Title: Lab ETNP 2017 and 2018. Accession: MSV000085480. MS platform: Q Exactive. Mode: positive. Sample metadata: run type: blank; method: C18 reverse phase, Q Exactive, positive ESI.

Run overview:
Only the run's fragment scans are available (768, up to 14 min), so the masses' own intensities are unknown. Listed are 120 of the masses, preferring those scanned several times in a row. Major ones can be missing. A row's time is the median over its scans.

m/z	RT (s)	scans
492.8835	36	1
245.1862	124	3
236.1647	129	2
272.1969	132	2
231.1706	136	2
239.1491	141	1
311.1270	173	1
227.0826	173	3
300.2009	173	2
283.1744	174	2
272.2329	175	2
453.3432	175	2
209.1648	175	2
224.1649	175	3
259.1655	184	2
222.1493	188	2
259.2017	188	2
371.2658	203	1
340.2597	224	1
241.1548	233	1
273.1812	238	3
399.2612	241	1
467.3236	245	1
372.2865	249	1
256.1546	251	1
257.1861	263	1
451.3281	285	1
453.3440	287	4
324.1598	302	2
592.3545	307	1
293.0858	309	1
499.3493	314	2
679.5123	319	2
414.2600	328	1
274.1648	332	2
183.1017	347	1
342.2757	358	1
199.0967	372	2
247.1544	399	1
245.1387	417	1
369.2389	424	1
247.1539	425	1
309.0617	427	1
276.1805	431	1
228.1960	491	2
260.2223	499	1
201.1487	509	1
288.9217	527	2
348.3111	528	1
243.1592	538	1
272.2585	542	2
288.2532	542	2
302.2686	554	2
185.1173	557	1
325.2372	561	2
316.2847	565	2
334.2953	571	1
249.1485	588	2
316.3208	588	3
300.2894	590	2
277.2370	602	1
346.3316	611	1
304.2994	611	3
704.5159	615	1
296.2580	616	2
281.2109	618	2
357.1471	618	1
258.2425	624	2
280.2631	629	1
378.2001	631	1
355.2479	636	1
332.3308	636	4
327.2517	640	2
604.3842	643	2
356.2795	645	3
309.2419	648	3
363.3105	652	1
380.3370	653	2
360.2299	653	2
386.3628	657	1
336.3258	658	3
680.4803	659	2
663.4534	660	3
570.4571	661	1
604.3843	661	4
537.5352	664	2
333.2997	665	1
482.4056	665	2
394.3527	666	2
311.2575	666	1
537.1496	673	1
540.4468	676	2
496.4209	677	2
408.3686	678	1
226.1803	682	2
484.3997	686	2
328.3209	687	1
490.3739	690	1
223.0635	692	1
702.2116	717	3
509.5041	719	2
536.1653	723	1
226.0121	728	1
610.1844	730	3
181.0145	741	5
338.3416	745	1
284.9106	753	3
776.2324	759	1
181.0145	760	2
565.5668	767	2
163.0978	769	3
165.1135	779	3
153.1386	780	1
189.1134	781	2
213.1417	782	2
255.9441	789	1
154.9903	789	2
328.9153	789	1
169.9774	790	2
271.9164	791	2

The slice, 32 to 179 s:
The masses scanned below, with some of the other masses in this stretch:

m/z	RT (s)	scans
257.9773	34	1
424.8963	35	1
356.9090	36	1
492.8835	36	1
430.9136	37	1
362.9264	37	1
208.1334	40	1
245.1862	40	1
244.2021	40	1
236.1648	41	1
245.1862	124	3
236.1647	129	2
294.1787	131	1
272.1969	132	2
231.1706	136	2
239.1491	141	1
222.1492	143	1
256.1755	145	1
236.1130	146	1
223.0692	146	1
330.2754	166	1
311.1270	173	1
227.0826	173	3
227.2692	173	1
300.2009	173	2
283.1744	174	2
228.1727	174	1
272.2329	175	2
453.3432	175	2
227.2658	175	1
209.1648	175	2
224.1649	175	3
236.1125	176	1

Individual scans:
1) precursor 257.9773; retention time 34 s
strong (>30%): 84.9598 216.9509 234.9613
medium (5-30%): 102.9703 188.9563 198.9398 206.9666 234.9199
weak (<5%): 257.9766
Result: Likely inorganic or metal-containing ion. Estimated probability 0.80.

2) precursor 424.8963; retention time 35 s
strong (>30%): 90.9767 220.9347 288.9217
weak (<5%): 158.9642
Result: Likely inorganic or metal-containing ion. A better scan would help confirm this. Estimated probability 0.78.

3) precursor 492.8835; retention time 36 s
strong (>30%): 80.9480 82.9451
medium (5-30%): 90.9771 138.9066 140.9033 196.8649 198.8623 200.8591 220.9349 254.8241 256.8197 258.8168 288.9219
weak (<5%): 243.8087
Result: Likely inorganic or metal-containing ion. Estimated probability 0.80.

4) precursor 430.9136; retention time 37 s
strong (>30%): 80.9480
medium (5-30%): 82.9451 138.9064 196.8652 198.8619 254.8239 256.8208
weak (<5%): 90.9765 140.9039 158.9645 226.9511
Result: Likely salt cluster ion. Estimated probability 0.80.

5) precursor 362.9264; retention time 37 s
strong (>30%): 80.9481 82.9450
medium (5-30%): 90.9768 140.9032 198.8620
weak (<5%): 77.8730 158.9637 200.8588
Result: Likely salt cluster ion. Estimated probability 0.80.

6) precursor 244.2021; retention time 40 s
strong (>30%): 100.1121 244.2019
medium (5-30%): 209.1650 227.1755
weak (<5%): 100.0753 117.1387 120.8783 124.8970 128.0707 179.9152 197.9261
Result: Tentatively N'-(6-aminohexyl)hexanediamide, NCCCCCCNC(=O)CCCCC(N)=O (C12H25N3O2, [M+H]+). Estimated probability 0.51.
Ranked candidates for C12H25N3O2 [M+H]+: N'-(6-aminohexyl)hexanediamide, NCCCCCCNC(=O)CCCCC(N)=O: 0.51; other: 0.49
Peaks: 100.1121 C6H14N+; 209.1650 C12H21N2O+; 227.1755 C12H23N2O2+; 244.2019 precursor

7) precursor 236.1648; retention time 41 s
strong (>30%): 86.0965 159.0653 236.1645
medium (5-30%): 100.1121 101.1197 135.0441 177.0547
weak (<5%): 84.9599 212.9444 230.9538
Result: Best ion formula, uncertain: C14H22NO2+. Estimated probability 0.68.
Ranked candidates for C14H22NO2 [M]+: (4-carboxyphenyl)methyl-triethylazanium, CC[N+](CC)(CC)Cc1ccc(C(=O)O)cc1: 0.16; other: 0.84
Peaks: 86.0965 C5H12N+; 100.1121 C6H14N+; 135.0441 C8H7O2+; 236.1645 precursor

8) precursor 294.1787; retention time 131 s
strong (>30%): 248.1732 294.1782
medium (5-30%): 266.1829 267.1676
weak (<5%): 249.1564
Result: Best ion formula, uncertain: C13H25N3NaO3+. Estimated probability 0.57.
Peaks: 248.1732 C12H23N3NaO+; 249.1564 C12H22N2NaO2+; 266.1829 C12H25N3NaO2+; 267.1676 C12H24N2NaO3+; 294.1782 precursor

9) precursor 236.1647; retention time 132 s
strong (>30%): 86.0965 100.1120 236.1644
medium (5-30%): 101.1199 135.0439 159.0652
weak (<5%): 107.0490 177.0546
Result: Best ion formula, uncertain: C14H22NO2+. Estimated probability 0.68.
Ranked candidates for C14H22NO2 [M]+: (4-carboxyphenyl)methyl-triethylazanium, CC[N+](CC)(CC)Cc1ccc(C(=O)O)cc1: 0.26; other: 0.74
Peaks: 86.0965 C5H12N+; 100.1120 C6H14N+; 107.0490 C7H7O+; 135.0439 C8H7O2+; 236.1644 precursor

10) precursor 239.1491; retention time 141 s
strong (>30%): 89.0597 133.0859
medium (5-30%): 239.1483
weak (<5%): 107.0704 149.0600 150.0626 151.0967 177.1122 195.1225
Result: Likely pentaethylene glycol, OCCOCCOCCOCCOCCO (C10H22O6, [M+H]+). Estimated probability 0.90. Likely class: Organooxygen compounds.
Ranked candidates for C10H22O6 [M+H]+: pentaethylene glycol, OCCOCCOCCOCCOCCO: 0.90; other: 0.10
Peaks: 89.0597 C4H9O2+; 133.0859 C6H13O3+; 239.1483 precursor

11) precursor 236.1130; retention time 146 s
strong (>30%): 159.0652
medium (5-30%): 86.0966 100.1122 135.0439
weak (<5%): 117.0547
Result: Likely triacetin, CC(=O)OCC(COC(C)=O)OC(C)=O (C9H14O6, [M+NH4]+). Estimated probability 0.88.
Ranked candidates for C9H14O6 [M+NH4]+: triacetin, CC(=O)OCC(COC(C)=O)OC(C)=O: 0.88; other: 0.12
Peaks: 135.0439 C8H7O2+; 159.0652 C7H11O4+

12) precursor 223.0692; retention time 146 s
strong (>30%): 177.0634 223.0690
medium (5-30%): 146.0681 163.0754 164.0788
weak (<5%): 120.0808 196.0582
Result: Neutral losses: CH2O2 to 177.0634. Tentative formulas, best first: C8H12N2NaO4+, score 0.11. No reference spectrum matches.

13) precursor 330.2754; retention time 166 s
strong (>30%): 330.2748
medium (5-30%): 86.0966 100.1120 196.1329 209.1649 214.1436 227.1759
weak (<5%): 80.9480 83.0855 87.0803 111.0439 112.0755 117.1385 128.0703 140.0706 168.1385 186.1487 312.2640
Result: C17H36N3O3+; most likely C17H35N3O3 as [M+H]+. No structure assigned. Estimated probability 0.87.
Peaks: 86.0966 C5H12N+; 100.1120 C6H14N+; 128.0703 C6H10NO2+; 168.1385 C10H18NO+; 186.1487 C10H20NO2+; 214.1436 C11H20NO3+; 227.1759 C12H23N2O2+; 312.2640 C17H34N3O2+; 330.2748 precursor

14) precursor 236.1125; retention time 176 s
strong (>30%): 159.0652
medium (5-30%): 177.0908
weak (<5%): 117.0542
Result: Likely triacetin, CC(=O)OCC(COC(C)=O)OC(C)=O (C9H14O6, [M+NH4]+). Estimated probability 0.77.
Ranked candidates for C9H14O6 [M+NH4]+: triacetin, CC(=O)OCC(COC(C)=O)OC(C)=O: 0.77; 1,1-diacetyloxypropan-2-yl acetate, CC(=O)OC(C)C(OC(C)=O)OC(C)=O: 0.06; [2-acetyloxy-2-(2-oxopropoxy)ethyl] acetate, CC(=O)COC(COC(C)=O)OC(C)=O: 0.03; other: 0.14
Peaks: 159.0652 C7H11O4+

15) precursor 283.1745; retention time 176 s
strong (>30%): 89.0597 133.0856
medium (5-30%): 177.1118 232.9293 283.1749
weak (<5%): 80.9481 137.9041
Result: Likely Hexaethylene glycol, OCCOCCOCCOCCOCCOCCO (C12H26O7, [M+H]+). Estimated probability 0.82. Likely class: Organooxygen compounds.
Ranked candidates for C12H26O7 [M+H]+: Hexaethylene glycol, OCCOCCOCCOCCOCCOCCO: 0.82; other: 0.18
Peaks: 89.0597 C4H9O2+; 133.0856 C6H13O3+; 177.1118 C8H17O4+; 283.1749 precursor

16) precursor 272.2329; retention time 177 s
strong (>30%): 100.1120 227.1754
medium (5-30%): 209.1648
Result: Neutral losses: C2H7N to 227.1754. Tentative formulas, best first: C14H30N3O2+, score 0.80. The first would be C14H29N3O2 as [M+H]+. Under C14H30N3O2+: assigned product ions: 227.1754 C12H23N2O2+, 209.1648 C12H21N2O+, 100.1120 C6H14N+. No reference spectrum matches.

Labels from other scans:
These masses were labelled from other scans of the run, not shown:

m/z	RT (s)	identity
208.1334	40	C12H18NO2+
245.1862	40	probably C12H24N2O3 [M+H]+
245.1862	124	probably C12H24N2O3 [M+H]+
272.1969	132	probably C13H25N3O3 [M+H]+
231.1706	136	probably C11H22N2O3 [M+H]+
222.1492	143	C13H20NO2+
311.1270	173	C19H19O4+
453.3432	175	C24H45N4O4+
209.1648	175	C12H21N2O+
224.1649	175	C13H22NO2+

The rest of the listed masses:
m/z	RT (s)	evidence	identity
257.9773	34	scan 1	probably an inorganic or metal-containing ion
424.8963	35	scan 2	probably an inorganic or metal-containing ion
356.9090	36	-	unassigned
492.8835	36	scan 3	probably an inorganic or metal-containing ion
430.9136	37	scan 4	probably a salt cluster ion
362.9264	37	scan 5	probably a salt cluster ion
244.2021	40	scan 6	tentatively N'-(6-aminohexyl)hexanediamide, C12H25N3O2 [M+H]+, usually a lab contaminant
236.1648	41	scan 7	tentatively C14H22NO2+
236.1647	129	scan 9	tentatively C14H22NO2+
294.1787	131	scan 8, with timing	probably [M+Na]+ of the molecule that gives 272.1969 (C13H25N3O3)
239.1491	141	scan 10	likely pentaethylene glycol, C10H22O6 [M+H]+, usually a lab contaminant
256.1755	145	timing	probably [M+NH4]+ of the molecule that gives 239.1491 (likely pentaethylene glycol), usually a lab contaminant
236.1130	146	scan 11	likely triacetin, C9H14O6 [M+NH4]+
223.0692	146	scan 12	unassigned
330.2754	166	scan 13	probably C17H35N3O3 [M+H]+
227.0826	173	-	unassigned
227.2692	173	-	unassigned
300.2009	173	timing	probably [M+NH4]+ of the molecule that gives 283.1744 (likely Hexaethylene glycol), usually a lab contaminant
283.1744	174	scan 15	likely Hexaethylene glycol, C12H26O7 [M+H]+, usually a lab contaminant
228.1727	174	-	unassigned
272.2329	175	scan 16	unassigned
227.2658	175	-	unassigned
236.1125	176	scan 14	likely triacetin, C9H14O6 [M+NH4]+

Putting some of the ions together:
- At 132 s, 2 masses probably come from one molecule, C13H25N3O3: 272.1969 [M+H]+ and 294.1787 [M+Na]+.
- At 141 s, 2 masses probably come from one molecule, likely pentaethylene glycol (C10H22O6), usually a lab contaminant: 239.1491 [M+H]+ and 256.1755 [M+NH4]+.
- At 174 s, 2 masses probably come from one molecule, likely Hexaethylene glycol (C12H26O7), usually a lab contaminant: 283.1744 [M+H]+ and 300.2009 [M+NH4]+.